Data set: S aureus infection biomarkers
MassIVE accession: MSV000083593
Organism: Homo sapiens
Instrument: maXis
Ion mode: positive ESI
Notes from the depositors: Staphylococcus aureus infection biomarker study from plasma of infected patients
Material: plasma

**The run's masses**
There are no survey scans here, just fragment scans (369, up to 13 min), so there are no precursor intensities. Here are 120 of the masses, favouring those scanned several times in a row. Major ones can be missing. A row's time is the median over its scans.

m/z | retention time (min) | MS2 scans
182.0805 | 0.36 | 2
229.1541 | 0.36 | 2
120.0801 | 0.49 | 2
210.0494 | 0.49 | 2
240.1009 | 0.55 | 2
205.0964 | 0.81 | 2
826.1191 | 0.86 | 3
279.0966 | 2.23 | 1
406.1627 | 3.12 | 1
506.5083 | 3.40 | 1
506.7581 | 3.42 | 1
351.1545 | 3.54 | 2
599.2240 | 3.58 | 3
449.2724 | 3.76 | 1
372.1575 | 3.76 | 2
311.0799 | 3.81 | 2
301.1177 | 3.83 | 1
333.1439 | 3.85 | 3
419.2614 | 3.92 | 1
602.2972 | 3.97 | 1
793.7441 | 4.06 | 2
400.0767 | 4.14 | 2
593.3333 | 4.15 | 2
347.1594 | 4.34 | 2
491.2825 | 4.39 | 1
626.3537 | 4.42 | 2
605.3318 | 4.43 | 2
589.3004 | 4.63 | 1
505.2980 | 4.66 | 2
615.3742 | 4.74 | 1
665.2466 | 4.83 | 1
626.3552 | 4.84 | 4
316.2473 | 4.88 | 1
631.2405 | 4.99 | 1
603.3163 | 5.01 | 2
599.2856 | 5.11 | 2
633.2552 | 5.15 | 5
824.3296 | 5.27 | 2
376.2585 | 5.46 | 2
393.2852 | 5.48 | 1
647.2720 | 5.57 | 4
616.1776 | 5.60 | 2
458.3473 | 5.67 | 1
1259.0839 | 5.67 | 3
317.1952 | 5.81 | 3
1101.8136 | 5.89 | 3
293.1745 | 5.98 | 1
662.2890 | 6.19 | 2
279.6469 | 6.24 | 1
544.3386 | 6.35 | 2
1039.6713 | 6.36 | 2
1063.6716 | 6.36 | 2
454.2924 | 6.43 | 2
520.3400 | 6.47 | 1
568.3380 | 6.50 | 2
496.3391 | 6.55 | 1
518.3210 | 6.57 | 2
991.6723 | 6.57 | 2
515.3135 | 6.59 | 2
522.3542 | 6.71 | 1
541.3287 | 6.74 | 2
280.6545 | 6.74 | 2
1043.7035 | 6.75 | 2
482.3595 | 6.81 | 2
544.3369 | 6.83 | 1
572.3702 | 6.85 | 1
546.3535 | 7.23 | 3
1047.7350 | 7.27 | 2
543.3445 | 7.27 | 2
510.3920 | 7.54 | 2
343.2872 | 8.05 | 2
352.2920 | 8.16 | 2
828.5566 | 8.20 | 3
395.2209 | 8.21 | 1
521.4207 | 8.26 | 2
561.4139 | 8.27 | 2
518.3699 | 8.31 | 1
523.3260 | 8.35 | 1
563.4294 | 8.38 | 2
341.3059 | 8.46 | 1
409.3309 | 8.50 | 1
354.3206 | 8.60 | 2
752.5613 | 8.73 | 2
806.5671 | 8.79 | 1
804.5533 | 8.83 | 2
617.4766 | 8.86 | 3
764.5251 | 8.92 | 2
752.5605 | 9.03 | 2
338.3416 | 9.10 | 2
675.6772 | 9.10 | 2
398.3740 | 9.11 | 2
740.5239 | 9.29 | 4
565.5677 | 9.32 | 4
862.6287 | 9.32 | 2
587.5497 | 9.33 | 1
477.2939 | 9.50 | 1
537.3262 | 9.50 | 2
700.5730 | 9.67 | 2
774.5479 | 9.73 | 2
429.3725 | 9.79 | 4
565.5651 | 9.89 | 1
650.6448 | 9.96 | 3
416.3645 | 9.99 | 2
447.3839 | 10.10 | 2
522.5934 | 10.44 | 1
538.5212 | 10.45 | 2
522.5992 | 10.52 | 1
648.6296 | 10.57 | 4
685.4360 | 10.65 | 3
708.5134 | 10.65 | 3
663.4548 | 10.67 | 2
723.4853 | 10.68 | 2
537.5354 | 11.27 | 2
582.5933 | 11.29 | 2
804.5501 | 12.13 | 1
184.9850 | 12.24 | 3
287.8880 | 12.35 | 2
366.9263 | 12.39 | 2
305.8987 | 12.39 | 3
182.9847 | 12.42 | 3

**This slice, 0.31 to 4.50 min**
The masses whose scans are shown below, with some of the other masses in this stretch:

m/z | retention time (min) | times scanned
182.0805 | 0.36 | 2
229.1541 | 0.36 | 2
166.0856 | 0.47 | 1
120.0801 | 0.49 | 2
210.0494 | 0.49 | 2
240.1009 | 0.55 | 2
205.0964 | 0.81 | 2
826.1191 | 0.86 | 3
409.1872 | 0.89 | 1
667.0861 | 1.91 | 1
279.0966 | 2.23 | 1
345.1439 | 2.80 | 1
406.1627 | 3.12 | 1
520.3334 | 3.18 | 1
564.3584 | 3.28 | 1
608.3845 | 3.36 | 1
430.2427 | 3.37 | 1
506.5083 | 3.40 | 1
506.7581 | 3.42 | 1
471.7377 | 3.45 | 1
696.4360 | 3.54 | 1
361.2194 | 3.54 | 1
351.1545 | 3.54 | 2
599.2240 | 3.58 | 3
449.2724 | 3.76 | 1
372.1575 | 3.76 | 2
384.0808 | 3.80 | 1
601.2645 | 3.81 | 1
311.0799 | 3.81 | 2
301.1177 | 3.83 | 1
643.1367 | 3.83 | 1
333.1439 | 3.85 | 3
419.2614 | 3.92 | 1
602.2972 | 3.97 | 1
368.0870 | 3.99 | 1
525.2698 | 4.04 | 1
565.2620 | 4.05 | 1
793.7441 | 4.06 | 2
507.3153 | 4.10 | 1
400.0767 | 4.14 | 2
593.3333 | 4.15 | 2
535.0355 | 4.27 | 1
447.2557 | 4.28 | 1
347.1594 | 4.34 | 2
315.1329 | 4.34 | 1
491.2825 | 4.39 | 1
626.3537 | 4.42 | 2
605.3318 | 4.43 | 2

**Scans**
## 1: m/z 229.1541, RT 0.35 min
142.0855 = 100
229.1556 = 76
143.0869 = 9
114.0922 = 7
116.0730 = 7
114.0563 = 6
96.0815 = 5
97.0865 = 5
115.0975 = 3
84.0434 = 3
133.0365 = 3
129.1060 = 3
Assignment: [M+H]+ of C11H20N2O3; best candidate, uncertain: Tmap, CC(C(=O)N1CCCC1C(=O)[O-])[N+](C)(C)C. A better scan would help confirm this. Estimated probability 0.66.
Ranked candidates for C11H20N2O3 [M+H]+:
- Tmap, CC(C(=O)N1CCCC1C(=O)[O-])[N+](C)(C)C: 0.66
- other: 0.34
Peak formulas, by exact mass:
- 229.1556 C11H21N2O3+ (precursor)
- 142.0855 C7H12NO2+
- 96.0815 C6H10N+

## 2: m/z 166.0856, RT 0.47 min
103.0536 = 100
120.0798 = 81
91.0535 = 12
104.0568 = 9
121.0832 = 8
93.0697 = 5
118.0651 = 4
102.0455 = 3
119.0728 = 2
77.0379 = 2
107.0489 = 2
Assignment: [M+H]+ of C9H11NO2; best candidate, uncertain: Phenylalanine, NC(Cc1ccccc1)C(=O)O. Estimated probability 0.68.
Ranked candidates for C9H11NO2 [M+H]+:
- Phenylalanine, NC(Cc1ccccc1)C(=O)O: 0.68
- other: 0.32
Peak formulas, by exact mass:
- 120.0798 C8H10N+
- 103.0536 C8H7+
- 93.0697 C7H9+
- 91.0535 C7H7+

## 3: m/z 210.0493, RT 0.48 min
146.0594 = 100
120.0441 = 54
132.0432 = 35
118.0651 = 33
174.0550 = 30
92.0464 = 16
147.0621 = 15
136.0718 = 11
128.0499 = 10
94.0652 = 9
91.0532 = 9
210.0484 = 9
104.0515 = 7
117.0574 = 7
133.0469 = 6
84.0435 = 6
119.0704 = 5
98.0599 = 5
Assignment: Comes out with scan 2, and together they fit one molecule, C9H11NO2, as [M+H]+ there and [M+2Na-H]+ here. Going by this scan only: Best ion formula, uncertain: C6H9N3NaO4+. Another ion of the same compound would help confirm this. Some main peaks are unassigned, so the spectrum may be mixed.

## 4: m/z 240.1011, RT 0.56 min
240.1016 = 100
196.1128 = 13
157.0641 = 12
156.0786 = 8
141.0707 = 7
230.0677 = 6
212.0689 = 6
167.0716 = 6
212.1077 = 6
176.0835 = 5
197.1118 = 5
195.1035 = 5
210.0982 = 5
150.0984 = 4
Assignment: Composition C15H14NO2+; not identified further. A better scan would help confirm this.

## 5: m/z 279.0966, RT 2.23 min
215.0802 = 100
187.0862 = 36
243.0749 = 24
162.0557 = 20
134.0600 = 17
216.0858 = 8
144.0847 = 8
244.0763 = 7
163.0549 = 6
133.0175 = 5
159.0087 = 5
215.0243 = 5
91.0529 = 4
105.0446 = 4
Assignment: Likely formula C13H14N2O5 ([M+H]+, ion C13H15N2O5+). Estimated probability 0.84.
Peak formulas, by exact mass:
- 243.0749 C13H11N2O3+
- 215.0802 C12H11N2O2+
- 187.0862 C11H11N2O+
- 134.0600 C8H8NO+
- 105.0446 C6H5N2+
- 91.0529 C7H7+

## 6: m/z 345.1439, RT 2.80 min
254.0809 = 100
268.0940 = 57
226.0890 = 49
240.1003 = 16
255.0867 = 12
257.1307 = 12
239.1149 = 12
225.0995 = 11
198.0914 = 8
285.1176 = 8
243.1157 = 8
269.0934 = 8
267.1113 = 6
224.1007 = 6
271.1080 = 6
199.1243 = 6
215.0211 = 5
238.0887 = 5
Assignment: Likely formula C18H20N2O5 ([M+H]+, ion C18H21N2O5+). Estimated probability 0.87.
Peak formulas, by exact mass:
- 271.1080 C15H15N2O3+
- 268.0940 C16H14NO3+
- 267.1113 C16H15N2O2+
- 254.0809 C15H12NO3+
- 240.1003 C15H14NO2+
- 239.1149 C12H17NO4+•
- 225.0995 C14H13N2O+
- 198.0914 C13H12NO+

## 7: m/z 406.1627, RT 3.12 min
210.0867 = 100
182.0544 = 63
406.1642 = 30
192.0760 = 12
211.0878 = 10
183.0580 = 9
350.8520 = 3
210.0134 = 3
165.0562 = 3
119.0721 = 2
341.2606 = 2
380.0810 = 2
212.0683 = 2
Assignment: Best ion formula, uncertain: C19H25ClN5O3+. Estimated probability 0.57.
Peak formulas, by exact mass:
- 406.1642 C19H25ClN5O3+ (precursor)
- 192.0760 C9H10N3O2+
- 182.0544 C7H8N3O3+

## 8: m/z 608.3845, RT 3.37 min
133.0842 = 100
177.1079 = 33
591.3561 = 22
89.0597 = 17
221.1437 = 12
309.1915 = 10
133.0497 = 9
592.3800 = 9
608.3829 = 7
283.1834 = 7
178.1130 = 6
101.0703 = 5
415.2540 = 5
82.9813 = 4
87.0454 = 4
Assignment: [M+NH4]+ of C26H54O14, probably HO-PEG13-OH, OCCOCCOCCOCCOCCOCCOCCOCCOCCOCCOCCOCCOCCO. Estimated probability 0.71.
Ranked candidates for C26H54O14 [M+NH4]+:
- HO-PEG13-OH, OCCOCCOCCOCCOCCOCCOCCOCCOCCOCCOCCOCCOCCO: 0.71
- other: 0.29
Peak formulas, by exact mass:
- 608.3829 C26H58NO14+ (precursor)
- 591.3561 C26H55O14+
- 415.2540 C18H39O10+ (*OCCOCCOCCOCCOCCOCCOCCOCCOCCO)
- 133.0842 C6H13O3+ (*CCOCCOCCO)
- 133.0497 C5H9O4+
- 89.0597 C4H9O2+ (*CCOCCO)

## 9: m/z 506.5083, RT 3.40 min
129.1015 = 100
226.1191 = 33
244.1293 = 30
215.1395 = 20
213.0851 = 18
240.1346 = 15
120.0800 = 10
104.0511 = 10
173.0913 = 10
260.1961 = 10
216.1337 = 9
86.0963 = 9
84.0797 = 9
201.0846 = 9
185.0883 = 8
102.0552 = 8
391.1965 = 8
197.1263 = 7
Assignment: Small ions: 120.0800 C8H10N+, 102.0552 C4H8NO2+, 86.0963 C5H12N+, 84.0797 C5H10N+. Formula: undetermined. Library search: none.

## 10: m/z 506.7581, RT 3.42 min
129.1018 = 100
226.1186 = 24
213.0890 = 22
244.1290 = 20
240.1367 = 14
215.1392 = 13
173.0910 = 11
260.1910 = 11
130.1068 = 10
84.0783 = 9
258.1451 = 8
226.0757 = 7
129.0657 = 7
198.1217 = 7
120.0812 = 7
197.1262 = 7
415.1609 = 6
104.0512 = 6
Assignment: Small ions: 120.0812 C8H10N+. Formula: undetermined. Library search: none.

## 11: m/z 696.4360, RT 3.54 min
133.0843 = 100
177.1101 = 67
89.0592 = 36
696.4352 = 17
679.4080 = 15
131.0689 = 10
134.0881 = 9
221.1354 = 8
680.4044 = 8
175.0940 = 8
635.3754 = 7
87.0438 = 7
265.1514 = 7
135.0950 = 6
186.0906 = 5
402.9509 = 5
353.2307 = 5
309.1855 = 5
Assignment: [M+NH4]+ of C30H62O16, probably HO-PEG15-OH, OCCOCCOCCOCCOCCOCCOCCOCCOCCOCCOCCOCCOCCOCCOCCO. Estimated probability 0.73.
Ranked candidates for C30H62O16 [M+NH4]+:
- HO-PEG15-OH, OCCOCCOCCOCCOCCOCCOCCOCCOCCOCCOCCOCCOCCOCCOCCO: 0.73
- other: 0.27
Peak formulas, by exact mass:
- 696.4352 C30H66NO16+ (precursor)
- 680.4044 C29H62NO16+
- 679.4080 C30H63O16+
- 353.2307 C20H33O5+
- 309.1855 C21H25O2+
- 186.0906 C12H12NO+
- 177.1101 C8H17O4+ (*CCOCCOCCOCCO)
- 133.0843 C6H13O3+ (*CCOCCOCCO)
- 131.0689 C6H11O3+
- 89.0592 C4H9O2+ (*CCOCCO)
- 87.0438 C4H7O2+

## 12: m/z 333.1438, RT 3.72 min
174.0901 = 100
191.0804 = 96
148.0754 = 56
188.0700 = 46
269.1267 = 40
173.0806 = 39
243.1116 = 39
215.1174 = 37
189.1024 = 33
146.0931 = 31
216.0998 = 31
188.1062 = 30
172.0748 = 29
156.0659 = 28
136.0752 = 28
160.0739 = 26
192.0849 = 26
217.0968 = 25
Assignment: Best ion formula, uncertain: C17H21N2O5+. Estimated probability 0.52.
Peak formulas, by exact mass:
- 269.1267 C16H17N2O2+
- 243.1116 C14H15N2O2+
- 217.0968 C12H13N2O2+
- 216.0998 C13H14NO2+
- 215.1174 C13H15N2O+
- 191.0804 C10H11N2O2+
- 189.1024 C11H13N2O+
- 188.1062 C12H14NO+
- 188.0700 C11H10NO2+
- 174.0901 C11H12NO+
- 173.0806 C8H13O4+
- 172.0748 C11H10NO+
- 160.0739 C10H10NO+
- 156.0659 C7H10NO3+
- 148.0754 C9H10NO+
- 136.0752 C8H10NO+

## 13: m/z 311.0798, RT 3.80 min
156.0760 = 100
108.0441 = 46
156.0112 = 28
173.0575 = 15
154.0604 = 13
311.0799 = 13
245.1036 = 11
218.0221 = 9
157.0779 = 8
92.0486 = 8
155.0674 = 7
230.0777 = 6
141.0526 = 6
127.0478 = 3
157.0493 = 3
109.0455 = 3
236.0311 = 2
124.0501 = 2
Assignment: [M+H]+ of C12H14N4O4S, probably Sulfadimethoxine, COc1cc(NS(=O)(=O)c2ccc(N)cc2)nc(OC)n1. Estimated probability 0.78.
Ranked candidates for C12H14N4O4S [M+H]+:
- Sulfadimethoxine, COc1cc(NS(=O)(=O)c2ccc(N)cc2)nc(OC)n1: 0.78
- sulphamoprine, COc1cc(OC)nc(NS(=O)(=O)c2ccc(N)cc2)n1: 0.09
- Sulfadoxine, COc1ncnc(NS(=O)(=O)c2ccc(N)cc2)c1OC: 0.05
- other: 0.08
Peak formulas, by exact mass:
- 311.0799 C12H15N4O4S+ (precursor)
- 245.1036 C12H13N4O2+
- 218.0221 C6H8N3O4S+ (*S(=O)(=O)Nc1cc(OC)nc(OC)n1)
- 173.0575 C9H7N3O+•
- 156.0760 C6H10N3O2+ (*Nc1cc(OC)nc(OC)n1)
- 156.0112 C6H6NO2S+ (*S(=O)(=O)c1ccc(N)cc1)
- 154.0604 C6H8N3O2+ (*Nc1cc(OC)nc(OC)n1)
- 108.0441 C6H6NO+
- 92.0486 C6H6N+ (*c1ccc(N)cc1)

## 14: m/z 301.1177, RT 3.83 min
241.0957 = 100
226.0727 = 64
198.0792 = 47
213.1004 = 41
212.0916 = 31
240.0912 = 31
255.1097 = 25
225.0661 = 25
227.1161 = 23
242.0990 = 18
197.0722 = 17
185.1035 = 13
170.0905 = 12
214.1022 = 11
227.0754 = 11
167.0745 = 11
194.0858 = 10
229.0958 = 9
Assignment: Likely formula C16H16N2O4 ([M+H]+, ion C16H17N2O4+). Estimated probability 0.76.
Peak formulas, by exact mass:
- 255.1097 C15H15N2O2+
- 241.0957 C14H13N2O2+
- 229.0958 C13H13N2O2+
- 227.1161 C14H15N2O+
- 226.0727 C13H10N2O2+•
- 225.0661 C13H9N2O2+
- 213.1004 C13H13N2O+
- 212.0916 C10H14NO4+
- 198.0792 C12H10N2O+•

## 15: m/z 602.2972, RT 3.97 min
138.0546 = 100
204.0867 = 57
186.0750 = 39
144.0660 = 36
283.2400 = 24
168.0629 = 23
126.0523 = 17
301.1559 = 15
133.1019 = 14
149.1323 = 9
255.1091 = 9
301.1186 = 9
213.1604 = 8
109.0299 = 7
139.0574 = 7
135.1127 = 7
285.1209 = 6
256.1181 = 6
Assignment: Best ion formula, uncertain: C29H48NO10S+. Estimated probability 0.61.
Peak formulas, by exact mass:
- 301.1559 C22H21O+
- 283.2400 C21H31+
- 204.0867 C8H14NO5+
- 186.0750 C8H12NO4+
- 149.1323 C11H17+
- 144.0660 C6H10NO3+
- 138.0546 C7H8NO2+

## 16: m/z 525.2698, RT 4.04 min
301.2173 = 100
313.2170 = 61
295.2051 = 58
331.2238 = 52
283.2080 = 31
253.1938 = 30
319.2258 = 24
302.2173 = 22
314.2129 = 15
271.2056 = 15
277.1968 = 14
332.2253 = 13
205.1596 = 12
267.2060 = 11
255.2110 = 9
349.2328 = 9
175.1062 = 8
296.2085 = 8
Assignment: Likely formula C27H40O10 ([M+H]+, ion C27H41O10+). A better scan would help confirm this. Estimated probability 0.76.
Ranked candidates:
- CC12CC(=O)C3C(CCC4CC(OC5OC(C(=O)O)C(O)C(O)C5O)CCC43C)C1CCC2C(=O)CO as [M+H]+: 0.12
- Cortolone-3-glucuronide, CC12CC(OC3OC(C(=O)O)C(O)C(O)C3O)CCC1CCC1C2C(=O)CC2(C)C1CCC2(O)C(O)CO as [M+H-H2O]+: 0.08
- CC12CC(=O)C3C(CCC4CC(O)CCC43C)C1CCC2C(=O)COC1OC(C(=O)O)C(O)C(O)C1O as [M+H]+: 0.07
- other: 0.73
Peak formulas, by exact mass:
- 331.2238 C21H31O3+
- 319.2258 C20H31O3+
- 313.2170 C21H29O2+
- 295.2051 C21H27O+
- 271.2056 C19H27O+
- 255.2110 C19H27+
- 253.1938 C19H25+

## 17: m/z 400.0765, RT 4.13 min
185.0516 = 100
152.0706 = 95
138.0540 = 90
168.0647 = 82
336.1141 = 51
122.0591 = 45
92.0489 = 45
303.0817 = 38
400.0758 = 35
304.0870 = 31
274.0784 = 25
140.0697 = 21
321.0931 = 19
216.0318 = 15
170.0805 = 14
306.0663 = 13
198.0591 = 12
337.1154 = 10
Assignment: [M+H]+ of C16H15F2N3O5S, probably COc1ccnc(CS(=O)(=O)c2nc3ccc(OC(F)F)cc3[nH]2)c1OC. Estimated probability 0.80.
Ranked candidates for C16H15F2N3O5S [M+H]+:
- COc1ccnc(CS(=O)(=O)c2nc3ccc(OC(F)F)cc3[nH]2)c1OC: 0.80
- other: 0.20
Peak formulas, by exact mass:
- 400.0758 C16H16F2N3O5S+ (precursor)
- 336.1141 C16H16F2N3O3+
- 321.0931 C15H16FN3O2S+•
- 306.0663 C14H10F2N3O3+
- 304.0870 C15H12F2N3O2+
- 140.0697 C7H10NO2+ (*c1nccc(OC)c1OC)
- 138.0540 C7H8NO2+ (*c1nccc(OC)c1OC)
- 122.0591 C7H8NO+
- 92.0489 C6H6N+

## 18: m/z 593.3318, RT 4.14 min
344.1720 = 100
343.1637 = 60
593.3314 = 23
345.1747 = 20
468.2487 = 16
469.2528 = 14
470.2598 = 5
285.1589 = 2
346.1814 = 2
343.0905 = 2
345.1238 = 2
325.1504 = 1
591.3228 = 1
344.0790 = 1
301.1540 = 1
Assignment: Likely formula C33H44N4O6 ([M+H]+, ion C33H45N4O6+). Estimated probability 0.73. Likely class: Tetrapyrroles and derivatives.
Ranked candidates for C33H44N4O6 [M+H]+:
- CCC1=C(C)C(Cc2[nH]c(C=C3N=C(CC4NC(=O)C(C)C4CC)C(C)=C3CCC(=O)O)c(CCC(=O)O)c2C)NC1=O (in silico): 0.16
- other: 0.84
Peak formulas, by exact mass:
- 593.3314 C33H45N4O6+ (precursor)
- 470.2598 C26H36N3O5+
- 469.2528 C28H37O6+
- 343.1637 C19H23N2O4+

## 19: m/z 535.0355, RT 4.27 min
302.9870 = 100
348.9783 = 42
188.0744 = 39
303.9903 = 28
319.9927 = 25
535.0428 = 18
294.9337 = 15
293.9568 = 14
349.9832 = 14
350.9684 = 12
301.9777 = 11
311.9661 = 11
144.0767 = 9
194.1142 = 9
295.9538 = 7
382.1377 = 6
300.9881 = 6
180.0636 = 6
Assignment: Candidate ion formulas, none certain: C14H21N2O16P2+, score 0.26. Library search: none.

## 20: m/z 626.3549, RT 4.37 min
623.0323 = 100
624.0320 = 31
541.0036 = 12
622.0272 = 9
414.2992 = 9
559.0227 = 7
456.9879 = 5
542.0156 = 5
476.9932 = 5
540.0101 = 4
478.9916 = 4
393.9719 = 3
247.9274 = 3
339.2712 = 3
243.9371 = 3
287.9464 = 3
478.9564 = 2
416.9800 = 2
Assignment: Composition C32H52NO11+; not identified further. A better scan would help confirm this. Some main peaks are unassigned, so the spectrum may be mixed.

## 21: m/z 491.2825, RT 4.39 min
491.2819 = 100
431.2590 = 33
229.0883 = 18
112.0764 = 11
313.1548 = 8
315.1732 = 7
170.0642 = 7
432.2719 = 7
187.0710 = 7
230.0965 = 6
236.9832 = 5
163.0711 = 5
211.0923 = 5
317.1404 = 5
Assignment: Precursor loses C2H4O2 to 431.2590. Small ions: 112.0764 C6H10NO+. Formula: undetermined. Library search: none.

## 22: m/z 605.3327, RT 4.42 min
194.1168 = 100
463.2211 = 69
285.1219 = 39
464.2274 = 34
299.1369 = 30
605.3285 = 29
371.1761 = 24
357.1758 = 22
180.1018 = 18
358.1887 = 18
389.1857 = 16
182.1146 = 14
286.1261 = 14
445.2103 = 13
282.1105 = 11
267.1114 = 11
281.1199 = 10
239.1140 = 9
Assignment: Likely formula C34H44N4O6 ([M+H]+, ion C34H45N4O6+). A better scan would help confirm this. Estimated probability 0.74.
Peak formulas, by exact mass:
- 605.3285 C34H45N4O6+ (precursor)
- 445.2103 C27H29N2O4+
- 389.1857 C24H25N2O3+
- 371.1761 C24H23N2O2+
- 358.1887 C23H24N3O+
- 357.1758 C15H25N4O6+
- 299.1369 C17H19N2O3+
- 285.1219 C16H17N2O3+
- 282.1105 C17H16NO3+
- 267.1114 C16H15N2O2+
- 194.1168 C11H16NO2+
- 182.1146 C8H14N4O+•
- 180.1018 C10H14NO2+

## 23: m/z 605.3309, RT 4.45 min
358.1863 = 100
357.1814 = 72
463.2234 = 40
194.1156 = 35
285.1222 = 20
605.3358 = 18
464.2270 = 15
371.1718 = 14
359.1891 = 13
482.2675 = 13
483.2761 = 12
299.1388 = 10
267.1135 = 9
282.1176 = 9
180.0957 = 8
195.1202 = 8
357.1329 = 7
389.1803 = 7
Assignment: Likely formula C34H44N4O6 ([M+H]+, ion C34H45N4O6+). A better scan would help confirm this. Estimated probability 0.73.
Peak formulas, by exact mass:
- 605.3358 C34H45N4O6+ (precursor)
- 483.2761 C30H35N4O2+
- 482.2675 C32H36NO3+
- 389.1803 C19H25N4O5+
- 358.1863 C20H26N2O4+•
- 299.1388 C17H19N2O3+
- 285.1222 C16H17N2O3+
- 194.1156 C11H16NO2+
- 180.0957 C5H14N3O4+

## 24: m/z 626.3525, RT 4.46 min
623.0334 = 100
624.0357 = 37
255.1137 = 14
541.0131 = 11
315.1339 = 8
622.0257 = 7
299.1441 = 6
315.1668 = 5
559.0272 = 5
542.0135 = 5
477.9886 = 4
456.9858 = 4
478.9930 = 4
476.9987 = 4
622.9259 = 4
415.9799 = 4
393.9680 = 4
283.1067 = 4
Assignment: Best ion formula, uncertain: C32H52NO11+. A better scan would help confirm this. Some main peaks are unassigned, so the spectrum may be mixed.

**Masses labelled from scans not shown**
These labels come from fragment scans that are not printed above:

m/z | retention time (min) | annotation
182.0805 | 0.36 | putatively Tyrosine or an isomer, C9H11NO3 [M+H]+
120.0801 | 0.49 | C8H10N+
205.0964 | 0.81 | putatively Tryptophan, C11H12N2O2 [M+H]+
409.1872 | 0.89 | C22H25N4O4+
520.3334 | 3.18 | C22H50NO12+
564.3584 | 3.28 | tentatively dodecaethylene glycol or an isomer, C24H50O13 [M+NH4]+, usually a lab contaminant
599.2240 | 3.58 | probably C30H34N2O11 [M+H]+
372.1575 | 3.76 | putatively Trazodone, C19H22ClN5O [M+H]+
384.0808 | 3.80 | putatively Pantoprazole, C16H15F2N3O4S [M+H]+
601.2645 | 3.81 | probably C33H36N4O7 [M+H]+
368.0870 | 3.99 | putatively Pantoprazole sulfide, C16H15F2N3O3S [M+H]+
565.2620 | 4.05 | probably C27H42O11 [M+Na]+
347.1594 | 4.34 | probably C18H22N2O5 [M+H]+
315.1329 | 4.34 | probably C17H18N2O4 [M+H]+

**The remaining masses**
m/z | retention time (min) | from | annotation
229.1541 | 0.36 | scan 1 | tentatively Tmap, C11H20N2O3 [M+H]+
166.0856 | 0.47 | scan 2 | tentatively Phenylalanine, C9H11NO2 [M+H]+
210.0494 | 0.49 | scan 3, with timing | tentatively C6H9N3NaO4+ (the spectrum may be mixed), though it may just be [M+2Na-H]+ of the molecule that gives 166.0856 (tentatively Phenylalanine)
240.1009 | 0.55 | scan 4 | probably C15H14NO2+
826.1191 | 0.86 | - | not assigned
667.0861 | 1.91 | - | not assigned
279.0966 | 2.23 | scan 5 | probably C13H14N2O5 [M+H]+
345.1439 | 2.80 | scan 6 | probably C18H20N2O5 [M+H]+
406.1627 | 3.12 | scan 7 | tentatively C19H25ClN5O3+
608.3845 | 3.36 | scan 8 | likely HO-PEG13-OH, C26H54O14 [M+NH4]+, usually a lab contaminant
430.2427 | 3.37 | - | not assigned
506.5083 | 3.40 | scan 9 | not assigned
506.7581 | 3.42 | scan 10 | not assigned
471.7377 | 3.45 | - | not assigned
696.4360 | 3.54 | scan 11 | likely HO-PEG15-OH, C30H62O16 [M+NH4]+, usually a lab contaminant
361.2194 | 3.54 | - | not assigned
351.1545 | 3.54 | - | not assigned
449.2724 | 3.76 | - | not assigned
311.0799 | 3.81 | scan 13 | likely Sulfadimethoxine, C12H14N4O4S [M+H]+, often an added standard
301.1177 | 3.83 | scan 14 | probably C16H16N2O4 [M+H]+
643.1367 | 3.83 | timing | probably [2M+Na]+ of the molecule that gives 311.0799 (likely Sulfadimethoxine), often an added standard
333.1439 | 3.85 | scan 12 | tentatively C17H21N2O5+
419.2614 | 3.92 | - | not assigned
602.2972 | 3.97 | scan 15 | tentatively C29H48NO10S+
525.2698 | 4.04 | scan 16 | probably C27H40O10 [M+H]+
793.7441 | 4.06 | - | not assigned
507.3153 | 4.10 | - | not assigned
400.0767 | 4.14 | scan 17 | likely COc1ccnc(CS(=O)(=O)c2nc3ccc(OC(F)F)cc3[nH]2)c1OC, C16H15F2N3O5S [M+H]+
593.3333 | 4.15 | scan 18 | probably C33H44N4O6 [M+H]+
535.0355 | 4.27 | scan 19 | not assigned
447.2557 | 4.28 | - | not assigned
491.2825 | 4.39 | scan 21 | not assigned
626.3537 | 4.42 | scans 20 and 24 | probably C32H52NO11+ (the spectrum may be mixed)
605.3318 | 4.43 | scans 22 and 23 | probably C34H44N4O6 [M+H]+

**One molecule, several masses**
- At 3.81 min, 2 masses probably come from one molecule, likely Sulfadimethoxine (C12H14N4O4S), often an added standard: 311.0799 [M+H]+ and 643.1367 [2M+Na]+.